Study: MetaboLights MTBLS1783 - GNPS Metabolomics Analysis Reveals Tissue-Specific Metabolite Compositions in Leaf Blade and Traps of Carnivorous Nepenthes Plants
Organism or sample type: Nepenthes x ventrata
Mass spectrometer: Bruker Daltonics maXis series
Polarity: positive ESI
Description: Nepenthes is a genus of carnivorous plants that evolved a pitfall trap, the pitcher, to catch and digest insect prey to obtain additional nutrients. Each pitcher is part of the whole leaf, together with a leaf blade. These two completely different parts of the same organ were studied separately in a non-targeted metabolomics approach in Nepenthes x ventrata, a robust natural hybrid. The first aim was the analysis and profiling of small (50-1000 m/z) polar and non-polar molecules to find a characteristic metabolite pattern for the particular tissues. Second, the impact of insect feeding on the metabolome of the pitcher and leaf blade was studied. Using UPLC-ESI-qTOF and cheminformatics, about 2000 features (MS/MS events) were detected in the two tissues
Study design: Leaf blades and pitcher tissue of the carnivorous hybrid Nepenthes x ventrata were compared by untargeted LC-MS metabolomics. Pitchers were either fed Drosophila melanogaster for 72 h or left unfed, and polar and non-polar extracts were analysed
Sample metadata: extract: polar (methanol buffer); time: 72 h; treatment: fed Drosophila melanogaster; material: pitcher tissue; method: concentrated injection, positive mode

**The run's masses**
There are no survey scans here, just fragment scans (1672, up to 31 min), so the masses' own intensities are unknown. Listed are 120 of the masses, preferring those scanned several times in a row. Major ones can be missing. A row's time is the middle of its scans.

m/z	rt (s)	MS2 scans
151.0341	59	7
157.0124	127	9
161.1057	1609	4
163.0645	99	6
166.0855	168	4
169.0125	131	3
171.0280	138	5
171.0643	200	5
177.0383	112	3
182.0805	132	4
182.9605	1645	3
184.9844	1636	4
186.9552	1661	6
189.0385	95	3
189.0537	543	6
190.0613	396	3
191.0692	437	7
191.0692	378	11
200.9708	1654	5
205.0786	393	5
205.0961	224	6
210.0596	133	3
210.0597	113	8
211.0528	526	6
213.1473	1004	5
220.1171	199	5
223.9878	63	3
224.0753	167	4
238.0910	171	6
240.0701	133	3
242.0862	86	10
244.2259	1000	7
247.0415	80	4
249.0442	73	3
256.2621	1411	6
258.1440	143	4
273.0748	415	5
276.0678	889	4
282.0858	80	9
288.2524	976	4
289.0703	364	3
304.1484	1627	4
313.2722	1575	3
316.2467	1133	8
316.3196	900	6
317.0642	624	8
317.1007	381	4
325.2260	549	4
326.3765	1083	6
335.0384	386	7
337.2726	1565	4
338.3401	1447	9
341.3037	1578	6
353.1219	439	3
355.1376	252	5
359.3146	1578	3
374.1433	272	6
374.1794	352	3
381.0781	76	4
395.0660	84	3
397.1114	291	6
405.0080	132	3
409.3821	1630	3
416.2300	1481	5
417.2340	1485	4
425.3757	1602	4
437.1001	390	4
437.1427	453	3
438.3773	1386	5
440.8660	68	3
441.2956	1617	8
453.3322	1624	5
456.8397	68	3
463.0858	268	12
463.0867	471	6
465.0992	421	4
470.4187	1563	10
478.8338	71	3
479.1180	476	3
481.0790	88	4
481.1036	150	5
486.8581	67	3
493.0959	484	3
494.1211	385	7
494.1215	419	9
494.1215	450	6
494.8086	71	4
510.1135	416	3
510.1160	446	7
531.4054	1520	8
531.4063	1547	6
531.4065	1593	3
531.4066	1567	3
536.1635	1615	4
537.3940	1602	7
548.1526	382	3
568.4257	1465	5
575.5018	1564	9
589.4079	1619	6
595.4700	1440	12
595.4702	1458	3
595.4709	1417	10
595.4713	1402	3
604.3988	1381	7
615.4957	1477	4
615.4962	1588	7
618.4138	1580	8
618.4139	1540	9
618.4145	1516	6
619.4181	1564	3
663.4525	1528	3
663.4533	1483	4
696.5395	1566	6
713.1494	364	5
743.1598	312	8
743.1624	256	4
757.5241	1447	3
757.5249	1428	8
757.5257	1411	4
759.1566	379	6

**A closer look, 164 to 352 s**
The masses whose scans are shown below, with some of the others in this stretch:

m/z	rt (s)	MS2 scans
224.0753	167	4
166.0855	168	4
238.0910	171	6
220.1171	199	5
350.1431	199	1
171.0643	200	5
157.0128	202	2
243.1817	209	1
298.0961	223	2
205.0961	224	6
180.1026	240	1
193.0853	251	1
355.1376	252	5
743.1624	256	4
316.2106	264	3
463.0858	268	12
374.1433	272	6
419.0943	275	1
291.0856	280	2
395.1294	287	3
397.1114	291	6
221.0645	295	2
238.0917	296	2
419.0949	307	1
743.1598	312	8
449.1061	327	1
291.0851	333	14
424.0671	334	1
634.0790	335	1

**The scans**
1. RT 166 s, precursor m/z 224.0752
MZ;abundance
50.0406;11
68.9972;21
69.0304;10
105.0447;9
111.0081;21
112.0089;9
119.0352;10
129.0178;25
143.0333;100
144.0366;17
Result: C7H14NO7+; most likely C7H10O7 as [M+NH4]+. No structure assigned. Confidence 0.97. Class: Carboxylic acids and derivatives.
Ranked candidates for C7H10O7 [M+NH4]+: 3-Hydroxy-3-(methoxycarbonyl)pentanedioic acid, COC(=O)C(O)(CC(=O)O)CC(=O)O, p=0.12; 2-hydroxy-2-(2-methoxy-2-oxoethyl)butanedioic acid, COC(=O)CC(O)(CC(=O)O)C(=O)O, p=0.08; other, p=0.80
Assigned peaks: 68.9972 C3HO2+; 111.0081 C5H3O3+; 129.0178 C5H5O4+; 143.0333 C6H7O4+

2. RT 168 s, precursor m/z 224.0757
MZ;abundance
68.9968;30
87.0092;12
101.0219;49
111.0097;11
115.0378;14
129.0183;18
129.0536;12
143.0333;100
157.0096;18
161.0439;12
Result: C7H14NO7+; most likely C7H10O7 as [M+NH4]+. No structure assigned. Confidence 0.92. Class: Carboxylic acids and derivatives.
Ranked candidates for C7H10O7 [M+NH4]+: 3-Hydroxy-3-(methoxycarbonyl)pentanedioic acid, COC(=O)C(O)(CC(=O)O)CC(=O)O, p=0.11; 2-hydroxy-2-(2-methoxy-2-oxoethyl)butanedioic acid, COC(=O)CC(O)(CC(=O)O)C(=O)O, p=0.08; other, p=0.81
Assigned peaks: 68.9968 C3HO2+; 115.0378 C5H7O3+; 129.0183 C5H5O4+; 129.0536 C6H9O3+ (CH5NO4 lost); 143.0333 C6H7O4+; 161.0439 C6H9O5+ (CH5NO2 lost)

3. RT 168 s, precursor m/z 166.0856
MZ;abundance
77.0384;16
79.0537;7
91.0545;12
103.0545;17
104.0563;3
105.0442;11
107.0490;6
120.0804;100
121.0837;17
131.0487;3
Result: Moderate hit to Phenylalanine, NC(Cc1ccccc1)C(=O)O; C9H11NO2 as [M+H]+. The formula is firmer than the structure. (Organic acids and derivatives > Carboxylic acids and derivatives).
Assigned peaks: 77.0384 C6H5+ (C3H7NO2 lost); 79.0537 C6H7+ (C3H5NO2 lost); 91.0545 C7H7+ (C2H5NO2 lost); 103.0545 C8H7+ (CH5NO2 lost); 107.0490 C7H7O+ (C2H5NO lost); 120.0804 C8H10N+ (CH2O2 lost)

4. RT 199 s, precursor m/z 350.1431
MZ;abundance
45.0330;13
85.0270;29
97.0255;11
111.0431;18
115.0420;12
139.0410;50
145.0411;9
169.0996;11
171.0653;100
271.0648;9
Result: Composition C14H24NO9+; not identified further. Confidence 1.00. Class: Organooxygen compounds.
Assigned peaks: 45.0330 C2H5O+; 111.0431 C6H7O2+; 171.0653 C8H11O4+

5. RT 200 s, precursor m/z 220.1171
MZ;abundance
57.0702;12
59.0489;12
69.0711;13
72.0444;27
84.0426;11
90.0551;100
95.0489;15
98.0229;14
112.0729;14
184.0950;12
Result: Formula C9H17NO5, ion [M+H]+. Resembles pantothenic acid (CC(C)(CO)C(O)C(=O)NCCC(=O)O) but not peak for peak; possibly an isomer. Belongs to Organooxygen compounds.
Assigned peaks: 57.0702 C4H9+; 59.0489 C3H7O+; 72.0444 C3H6NO+; 90.0551 C3H8NO2+; 95.0489 C6H7O+; 98.0229 C4H4NO2+

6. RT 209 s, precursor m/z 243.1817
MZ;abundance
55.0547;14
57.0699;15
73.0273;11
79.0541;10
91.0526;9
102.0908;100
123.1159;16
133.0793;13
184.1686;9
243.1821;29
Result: Small ions: 123.1159 C9H15+, 79.0541 C6H7+, 57.0699 C4H9+, 55.0547 C4H7+.

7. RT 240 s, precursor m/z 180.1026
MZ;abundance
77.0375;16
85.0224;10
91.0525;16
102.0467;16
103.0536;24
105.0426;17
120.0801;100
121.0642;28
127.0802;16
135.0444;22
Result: Mass differences fit C2H7N to 135.0444. Small ions: 120.0801 C8H10N+, 103.0536 C8H7+, 77.0375 C6H5+. Commonly read as 120.0801 (phenylalanine immonium), though other structures fit.

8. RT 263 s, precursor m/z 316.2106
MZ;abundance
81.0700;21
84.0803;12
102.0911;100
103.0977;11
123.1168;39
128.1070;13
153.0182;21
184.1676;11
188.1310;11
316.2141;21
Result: C16H30NO5+; most likely C16H29NO5 as [M+H]+. No structure assigned. A better scan would help confirm this. Confidence 0.78.
Ranked candidates for C16H29NO5 [M+H]+: COC(=O)CCC(=O)OCCN1C(C)(C)CC(O)CC1(C)C, p=0.24; other, p=0.76
Assigned peaks: 81.0700 C6H9+; 84.0803 C5H10N+; 102.0911 C5H12NO+; 123.1168 C9H15+; 128.1070 C7H14NO+; 153.0182 C7H5O4+; 316.2141 C16H30NO5+ precursor

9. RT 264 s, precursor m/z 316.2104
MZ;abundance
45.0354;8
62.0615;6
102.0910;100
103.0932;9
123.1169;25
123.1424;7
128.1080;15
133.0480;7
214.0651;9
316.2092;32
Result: C16H30NO5+; most likely C16H29NO5 as [M+H]+. No structure assigned. A better scan would help confirm this. Confidence 0.78.
Ranked candidates for C16H29NO5 [M+H]+: COC(=O)CCC(=O)OCCN1C(C)(C)CC(O)CC1(C)C, p=0.24; other, p=0.76
Assigned peaks: 102.0910 C5H12NO+; 123.1169 C9H15+; 316.2092 C16H30NO5+ precursor

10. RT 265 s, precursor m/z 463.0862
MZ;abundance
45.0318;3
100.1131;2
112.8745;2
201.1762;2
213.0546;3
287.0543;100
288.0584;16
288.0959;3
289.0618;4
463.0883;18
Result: [M+H]+ of C21H18O12; a weak lead is Scutellarein-7-glucuronide, O=C(O)C1OC(Oc2cc3oc(-c4ccc(O)cc4)cc(=O)c3c(O)c2O)C(O)C(O)C1O or something close to it. Confidence 0.55. Class: Flavonoids. A better scan would help confirm this.
Ranked candidates: Scutellarein-7-glucuronide, O=C(O)C1OC(Oc2cc3oc(-c4ccc(O)cc4)cc(=O)c3c(O)c2O)C(O)C(O)C1O as [M+H]+, p=0.26; O=C(O)C1OC(Oc2cc3c(O)cc(O)cc3[o+]c2-c2ccc(O)c(O)c2)C(O)C(O)C1O as [M]+, p=0.12; O=C(O)C1OC(Oc2cc(O)c3cc(O)c(-c4ccc(O)c(O)c4)[o+]c3c2)C(O)C(O)C1O as [M]+, p=0.07; O=C(O)C1OC(Oc2cc(-c3[o+]c4cc(O)cc(O)c4cc3O)ccc2O)C(O)C(O)C1O as [M]+, p=0.05; Luteolin 3'-o-glucuronide, O=C(O)C1OC(Oc2cc(-c3cc(=O)c4c(O)cc(O)cc4o3)ccc2O)C(O)C(O)C1O as [M+H]+, p=0.03; other, p=0.47
Assigned peaks: 287.0543 C15H11O6+; 463.0883 C21H19O12+ precursor

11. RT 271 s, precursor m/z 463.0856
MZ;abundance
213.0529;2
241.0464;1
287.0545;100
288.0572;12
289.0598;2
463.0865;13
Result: Composition C21H19O12+; not identified further. Confidence 0.99. Class: Flavonoids.
Ranked candidates: O=C(O)C1OC(Oc2cc3c(O)cc(O)cc3[o+]c2-c2ccc(O)c(O)c2)C(O)C(O)C1O as [M]+, p=0.10; O=C(O)C1OC(Oc2cc(O)c3cc(O)c(-c4ccc(O)c(O)c4)[o+]c3c2)C(O)C(O)C1O as [M]+, p=0.05; Luteolin 7-glucuronide, O=C(O)C1OC(Oc2cc(O)c3c(=O)cc(-c4ccc(O)c(O)c4)oc3c2)C(O)C(O)C1O as [M+H]+, p=0.04; other, p=0.81
Assigned peaks: 287.0545 C15H11O6+; 463.0865 C21H19O12+ precursor

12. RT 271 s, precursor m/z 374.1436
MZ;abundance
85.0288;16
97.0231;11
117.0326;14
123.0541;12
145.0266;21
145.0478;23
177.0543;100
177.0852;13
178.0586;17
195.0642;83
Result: C16H24NO9+; most likely C16H20O9 as [M+NH4]+. No structure assigned. A better scan would help confirm this. Confidence 0.77.
Assigned peaks: 85.0288 C4H5O2+; 117.0326 C8H5O+; 177.0543 C10H9O3+; 195.0642 C10H11O4+

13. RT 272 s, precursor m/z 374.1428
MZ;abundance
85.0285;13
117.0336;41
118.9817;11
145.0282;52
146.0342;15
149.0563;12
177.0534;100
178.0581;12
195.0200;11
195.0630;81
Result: C16H24NO9+; most likely C16H20O9 as [M+NH4]+. No structure assigned. A better scan would help confirm this. Confidence 0.77.
Assigned peaks: 85.0285 C4H5O2+; 117.0336 C8H5O+; 145.0282 C9H5O2+; 177.0534 C10H9O3+

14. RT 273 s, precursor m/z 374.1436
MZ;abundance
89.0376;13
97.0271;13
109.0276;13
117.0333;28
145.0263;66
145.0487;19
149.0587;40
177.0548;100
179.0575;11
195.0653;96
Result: [M+NH4]+ of C16H20O9; a weak lead is COc1cc(C=CC(=O)O)ccc1OC1OC(CO)C(O)C(O)C1O or something close to it. Confidence 0.52. Class: Organooxygen compounds.
Ranked candidates for C16H20O9 [M+NH4]+: COc1cc(C=CC(=O)O)ccc1OC1OC(CO)C(O)C(O)C1O, p=0.35; Feruloyl Hexoside, COc1cc(C=CC(=O)OC2OC(CO)C(O)C(O)C2O)ccc1O, p=0.12; other, p=0.53
Assigned peaks: 89.0376 C7H5+; 109.0276 C6H5O2+; 117.0333 C8H5O+; 145.0487 C6H9O4+; 149.0587 C9H9O2+; 177.0548 C10H9O3+; 195.0653 C10H11O4+

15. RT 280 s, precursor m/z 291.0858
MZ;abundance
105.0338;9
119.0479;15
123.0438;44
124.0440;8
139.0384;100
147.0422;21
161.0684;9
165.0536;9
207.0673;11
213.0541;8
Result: [M+H]+ of C15H14O6; a weak lead is epicatechin, Oc1cc(O)c2c(c1)OC(c1ccc(O)c(O)c1)C(O)C2 or something close to it. A better scan would help confirm this. Confidence 0.51.
Ranked candidates for C15H14O6 [M+H]+: epicatechin, Oc1cc(O)c2c(c1)OC(c1ccc(O)c(O)c1)C(O)C2, p=0.18; 2-(2,3-dihydroxyphenyl)-3,4-dihydro-2H-chromene-3,5,7-triol, Oc1cc(O)c2c(c1)OC(c1cccc(O)c1O)C(O)C2, p=0.04; 3`,4,4`,5,7-Pentahydroxyflavan, Oc1cc(O)c2c(c1)OC(c1ccc(O)c(O)c1)CC2O, p=0.04; other, p=0.74
Assigned peaks: 105.0338 C7H5O+; 119.0479 C8H7O+; 123.0438 C7H7O2+; 139.0384 C7H7O3+; 165.0536 C9H9O3+; 213.0541 C13H9O3+ (C2H6O3 lost)

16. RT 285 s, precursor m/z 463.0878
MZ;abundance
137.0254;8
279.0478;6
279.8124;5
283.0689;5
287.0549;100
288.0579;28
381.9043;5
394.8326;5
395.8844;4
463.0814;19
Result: Composition C21H19O12+; not identified further. A better scan would help confirm this. Confidence 0.92.
Ranked candidates: Scutellarein-7-glucuronide, O=C(O)C1OC(Oc2cc3oc(-c4ccc(O)cc4)cc(=O)c3c(O)c2O)C(O)C(O)C1O as [M+H]+, p=0.13; O=C(O)C1OC(Oc2cc3c(O)cc(O)cc3[o+]c2-c2ccc(O)c(O)c2)C(O)C(O)C1O as [M]+, p=0.05; Luteolin 7-glucuronide, O=C(O)C1OC(Oc2cc(O)c3c(=O)cc(-c4ccc(O)c(O)c4)oc3c2)C(O)C(O)C1O as [M+H]+, p=0.05; Luteolin 3'-o-glucuronide, O=C(O)C1OC(Oc2cc(-c3cc(=O)c4c(O)cc(O)cc4o3)ccc2O)C(O)C(O)C1O as [M+H]+, p=0.03; kaempferol 7-O-glucuronide, O=C(O)C1OC(Oc2cc(O)c3c(=O)c(O)c(-c4ccc(O)cc4)oc3c2)C(O)C(O)C1O as [M+H]+, p=0.03; other, p=0.71
Assigned peaks: 279.0478 C13H11O7+; 287.0549 C15H11O6+; 463.0814 C21H19O12+ precursor

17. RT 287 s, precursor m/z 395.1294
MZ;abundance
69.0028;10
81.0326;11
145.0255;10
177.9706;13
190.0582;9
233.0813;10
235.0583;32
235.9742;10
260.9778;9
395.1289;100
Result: Best ion formula, uncertain: C17H24NaO9+. Confidence 0.61.
Assigned peaks: 81.0326 C5H5O+; 145.0255 C7H6NaO2+; 233.0813 C13H13O4+; 395.1289 C17H24NaO9+ precursor

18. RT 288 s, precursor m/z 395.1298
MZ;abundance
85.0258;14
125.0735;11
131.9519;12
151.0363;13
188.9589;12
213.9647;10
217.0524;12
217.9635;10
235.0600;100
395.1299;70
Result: Best ion formula, uncertain: C17H24NaO9+. Confidence 0.70.
Assigned peaks: 85.0258 C2H6NaO2+; 151.0363 C6H8NaO3+; 235.0600 C12H11O5+; 395.1299 C17H24NaO9+ precursor

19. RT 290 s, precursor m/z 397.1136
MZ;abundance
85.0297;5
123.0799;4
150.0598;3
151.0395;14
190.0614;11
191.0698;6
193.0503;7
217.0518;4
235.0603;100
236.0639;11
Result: C18H21O10+; most likely C18H20O10 as [M+H]+. No structure assigned. Confidence 0.96.
Ranked candidates for C18H20O10 [M+H]+: Cc1cc(OC2OC(CO)C(O)C(O)C2O)cc2oc(CC(=O)O)cc(=O)c12 (in silico), p=0.09; Cc1cc(O)cc2oc(CC(=O)OC3OC(CO)C(O)C(O)C3O)cc(=O)c12 (in silico), p=0.03; other, p=0.88
Assigned peaks: 151.0395 C8H7O3+; 190.0614 C11H10O3+•; 191.0698 C11H11O3+; 235.0603 C12H11O5+

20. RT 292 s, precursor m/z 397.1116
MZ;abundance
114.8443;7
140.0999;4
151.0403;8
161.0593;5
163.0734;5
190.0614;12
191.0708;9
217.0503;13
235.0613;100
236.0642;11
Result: Mass differences fit C6H10O5 to 235.0613, C6H12O6 to 217.0503.

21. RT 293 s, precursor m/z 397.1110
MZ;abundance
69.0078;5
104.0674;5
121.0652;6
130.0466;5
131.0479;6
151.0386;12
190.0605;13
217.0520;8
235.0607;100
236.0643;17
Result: Mass differences fit C6H10O5 to 235.0607. Small ions: 121.0652 C8H9O+.

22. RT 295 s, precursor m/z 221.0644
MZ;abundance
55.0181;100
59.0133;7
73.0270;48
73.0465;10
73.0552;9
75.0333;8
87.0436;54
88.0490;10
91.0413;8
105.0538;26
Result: C8H13O7+; most likely C8H12O7 as [M+H]+. No structure assigned. Confidence 0.96.
Assigned peaks: 55.0181 C3H3O+; 59.0133 C2H3O2+; 87.0436 C4H7O2+; 105.0538 C4H9O3+

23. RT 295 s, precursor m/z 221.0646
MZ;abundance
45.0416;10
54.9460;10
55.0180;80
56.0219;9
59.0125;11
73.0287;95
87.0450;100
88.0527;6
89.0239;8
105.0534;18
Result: C8H13O7+; most likely C8H12O7 as [M+H]+. No structure assigned. Confidence 0.97.
Assigned peaks: 55.0180 C3H3O+; 59.0125 C2H3O2+; 73.0287 C3H5O2+; 89.0239 C3H5O3+; 105.0534 C4H9O3+

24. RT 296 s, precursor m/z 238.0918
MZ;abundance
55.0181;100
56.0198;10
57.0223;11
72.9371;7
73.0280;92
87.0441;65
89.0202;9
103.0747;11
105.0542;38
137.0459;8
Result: Comes out with scan 22, and the two masses fit one molecule, C8H12O7, as [M+H]+ there and [M+NH4]+ here. So this ion is probably C8H16NO7+.
Assigned peaks: 55.0181 C3H3O+; 73.0280 C3H5O2+; 87.0441 C4H7O2+; 103.0747 C5H11O2+; 105.0542 C4H9O3+

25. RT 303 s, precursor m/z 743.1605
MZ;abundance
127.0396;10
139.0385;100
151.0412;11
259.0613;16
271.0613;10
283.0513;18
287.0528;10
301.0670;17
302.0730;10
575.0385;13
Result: Best ion formula, uncertain: C35H35O16S+. A better scan would help confirm this. Confidence 0.81.
Assigned peaks: 127.0396 C6H7O3+; 139.0385 C7H7O3+; 151.0412 C5H11O3S+; 259.0613 C11H15O5S+; 271.0613 C12H15O5S+; 301.0670 C20H13OS+

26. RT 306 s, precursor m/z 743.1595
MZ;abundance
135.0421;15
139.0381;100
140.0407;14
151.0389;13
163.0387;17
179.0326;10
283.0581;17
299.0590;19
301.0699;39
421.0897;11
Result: Best ion formula, uncertain: C36H32NaO16+. A better scan would help confirm this. Confidence 0.73.
Assigned peaks: 135.0421 C6H8NaO2+; 139.0381 C7H7O3+; 151.0389 C8H7O3+; 163.0387 C9H7O3+; 179.0326 C9H7O4+; 301.0699 C16H13O6+

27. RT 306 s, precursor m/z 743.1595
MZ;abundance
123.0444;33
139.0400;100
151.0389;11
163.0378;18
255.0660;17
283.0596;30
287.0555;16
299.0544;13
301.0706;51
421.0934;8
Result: Best ion formula, uncertain: C35H35O16S+. A better scan would help confirm this. Confidence 0.81.
Assigned peaks: 123.0444 C7H7O2+; 151.0389 C8H7O3+; 163.0378 C9H7O3+; 255.0660 C15H11O4+; 283.0596 C16H11O5+; 287.0555 C15H11O6+; 299.0544 C16H11O6+; 301.0706 C16H13O6+; 421.0934 C20H21O8S+

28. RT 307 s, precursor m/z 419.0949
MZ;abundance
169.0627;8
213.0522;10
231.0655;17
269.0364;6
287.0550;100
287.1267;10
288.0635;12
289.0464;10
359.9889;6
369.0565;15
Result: Composition C20H19O10+; not identified further. Confidence 0.98. Class: Flavonoids.
Assigned peaks: 231.0655 C13H11O4+; 287.0550 C15H11O6+; 287.1267 C17H19O4+; 288.0635 C15H12O6+•

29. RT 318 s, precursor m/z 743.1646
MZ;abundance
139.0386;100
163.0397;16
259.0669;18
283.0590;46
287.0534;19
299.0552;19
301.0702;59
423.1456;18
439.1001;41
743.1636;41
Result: Best ion formula, uncertain: C35H35O16S+. A better scan would help confirm this. Confidence 0.79.
Assigned peaks: 139.0386 C7H7O3+; 259.0669 C7H15O10+; 283.0590 C16H11O5+; 299.0552 C16H11O6+; 301.0702 C16H13O6+; 423.1456 C21H27O7S+; 743.1636 C35H35O16S+ precursor

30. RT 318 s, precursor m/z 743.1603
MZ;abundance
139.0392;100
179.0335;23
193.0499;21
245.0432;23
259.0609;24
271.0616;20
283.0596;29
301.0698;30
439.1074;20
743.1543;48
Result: Best ion formula, uncertain: C35H35O16S+. A better scan would help confirm this. Confidence 0.82.
Assigned peaks: 139.0392 C7H7O3+; 179.0335 C9H7O4+; 193.0499 C10H9O4+; 245.0432 C13H9O5+; 259.0609 C14H11O5+; 271.0616 C12H15O5S+; 283.0596 C16H11O5+; 301.0698 C16H13O6+; 439.1074 C16H23O14+; 743.1543 C35H35O16S+ precursor

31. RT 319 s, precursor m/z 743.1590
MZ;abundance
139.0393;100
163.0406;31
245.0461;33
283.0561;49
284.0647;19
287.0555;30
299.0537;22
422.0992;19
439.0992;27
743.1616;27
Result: Best ion formula, uncertain: C36H32NaO16+. A better scan would help confirm this. Confidence 0.80.
Assigned peaks: 139.0393 C7H7O3+; 283.0561 C14H12NaO5+; 284.0647 C14H13NaO5+•; 287.0555 C15H11O6+; 299.0537 C16H11O6+; 743.1616 C36H32NaO16+ precursor

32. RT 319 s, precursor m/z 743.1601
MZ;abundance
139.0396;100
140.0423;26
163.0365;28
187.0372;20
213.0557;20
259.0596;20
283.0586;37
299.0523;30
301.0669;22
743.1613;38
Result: Best ion formula, uncertain: C35H35O16S+. A better scan would help confirm this. Confidence 0.82.
Assigned peaks: 259.0596 C14H11O5+; 301.0669 C20H13OS+; 743.1613 C35H35O16S+ precursor

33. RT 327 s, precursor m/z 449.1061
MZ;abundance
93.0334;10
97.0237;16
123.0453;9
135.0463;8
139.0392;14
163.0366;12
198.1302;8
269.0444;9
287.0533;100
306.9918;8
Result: Composition C21H21O11+; not identified further. Confidence 1.00.
Assigned peaks: 93.0334 C6H5O+; 139.0392 C7H7O3+; 269.0444 C15H9O5+; 287.0533 C15H11O6+

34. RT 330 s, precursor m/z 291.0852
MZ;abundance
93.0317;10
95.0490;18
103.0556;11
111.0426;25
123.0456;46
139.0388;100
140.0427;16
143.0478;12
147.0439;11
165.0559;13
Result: [M+H]+ of C15H14O6; a weak lead is epicatechin, Oc1cc(O)c2c(c1)OC(c1ccc(O)c(O)c1)C(O)C2 or something close to it. A better scan would help confirm this. Confidence 0.55.
Ranked candidates for C15H14O6 [M+H]+: epicatechin, Oc1cc(O)c2c(c1)OC(c1ccc(O)c(O)c1)C(O)C2, p=0.32; other, p=0.68
Assigned peaks: 95.0490 C6H7O+; 139.0388 C7H7O3+; 143.0478 C10H7O+; 147.0439 C9H7O2+

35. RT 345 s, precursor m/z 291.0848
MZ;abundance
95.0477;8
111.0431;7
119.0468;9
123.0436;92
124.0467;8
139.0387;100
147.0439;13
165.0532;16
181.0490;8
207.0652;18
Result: epicatechin, C15H14O6, [M+H]+, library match (level 2). SMILES Oc1cc(O)c2c(c1)OC(c1ccc(O)c(O)c1)C(O)C2 The isomer 3`,4,4`,5,7-Pentahydroxyflavan (Oc1cc(O)c2c(c1)OC(c1ccc(O)c(O)c1)CC2O) fits about as well. Belongs to Phenylpropanoids and polyketides / Flavonoids.
Assigned peaks: 111.0431 C6H7O2+; 123.0436 C7H7O2+; 139.0387 C7H7O3+; 147.0439 C9H7O2+; 165.0532 C9H9O3+; 181.0490 C9H9O4+; 207.0652 C11H11O4+ (C4H4O2 lost)

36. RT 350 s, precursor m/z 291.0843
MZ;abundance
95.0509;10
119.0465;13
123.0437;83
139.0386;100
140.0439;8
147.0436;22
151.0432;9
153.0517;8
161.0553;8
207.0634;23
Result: Likely epicatechin, Oc1cc(O)c2c(c1)OC(c1ccc(O)c(O)c1)C(O)C2 (C15H14O6, [M+H]+). Confidence 0.80. Class: Flavonoids.
Ranked candidates for C15H14O6 [M+H]+: epicatechin, Oc1cc(O)c2c(c1)OC(c1ccc(O)c(O)c1)C(O)C2, p=0.80; other, p=0.20
Assigned peaks: 123.0437 C7H7O2+; 139.0386 C7H7O3+; 147.0436 C9H7O2+; 207.0634 C11H11O4+ (C4H4O2 lost)

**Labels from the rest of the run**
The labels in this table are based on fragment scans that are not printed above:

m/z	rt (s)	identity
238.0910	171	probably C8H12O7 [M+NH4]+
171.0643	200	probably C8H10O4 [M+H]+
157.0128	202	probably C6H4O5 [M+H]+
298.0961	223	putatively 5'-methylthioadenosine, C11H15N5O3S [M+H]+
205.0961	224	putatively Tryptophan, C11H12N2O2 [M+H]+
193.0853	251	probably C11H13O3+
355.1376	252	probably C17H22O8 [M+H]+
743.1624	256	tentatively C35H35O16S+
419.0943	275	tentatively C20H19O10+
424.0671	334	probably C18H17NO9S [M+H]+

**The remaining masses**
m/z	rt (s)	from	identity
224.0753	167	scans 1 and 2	probably C7H10O7 [M+NH4]+
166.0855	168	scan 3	tentatively Phenylalanine or an isomer, C9H11NO2 [M+H]+
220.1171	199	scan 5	tentatively pantothenic acid or an isomer, C9H17NO5 [M+H]+
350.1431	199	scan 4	C14H24NO9+
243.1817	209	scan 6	unknown
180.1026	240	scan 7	unknown
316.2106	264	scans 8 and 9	probably C16H29NO5 [M+H]+
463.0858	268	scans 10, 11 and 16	tentatively Scutellarein-7-glucuronide or an isomer, C21H18O12 [M+H]+
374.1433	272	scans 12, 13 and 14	tentatively COc1cc(C=CC(=O)O)ccc1OC1OC(CO)C(O)C(O)C1O or an isomer, C16H20O9 [M+NH4]+
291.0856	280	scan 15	tentatively epicatechin or an isomer, C15H14O6 [M+H]+
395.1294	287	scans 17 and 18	tentatively C17H24NaO9+
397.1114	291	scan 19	probably C18H20O10 [M+H]+
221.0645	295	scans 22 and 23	probably C8H12O7 [M+H]+
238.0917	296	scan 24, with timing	probably [M+NH4]+ of the molecule that gives 221.0645 (C8H12O7)
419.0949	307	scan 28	C20H19O10+
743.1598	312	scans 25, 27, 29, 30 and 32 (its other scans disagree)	tentatively C35H35O16S+
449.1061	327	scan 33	C21H21O11+
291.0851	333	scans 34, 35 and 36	putatively epicatechin or an isomer, C15H14O6 [M+H]+
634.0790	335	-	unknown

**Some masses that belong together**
- At 295 s, 2 masses probably come from one molecule, C8H12O7: 221.0645 [M+H]+ and 238.0917 [M+NH4]+.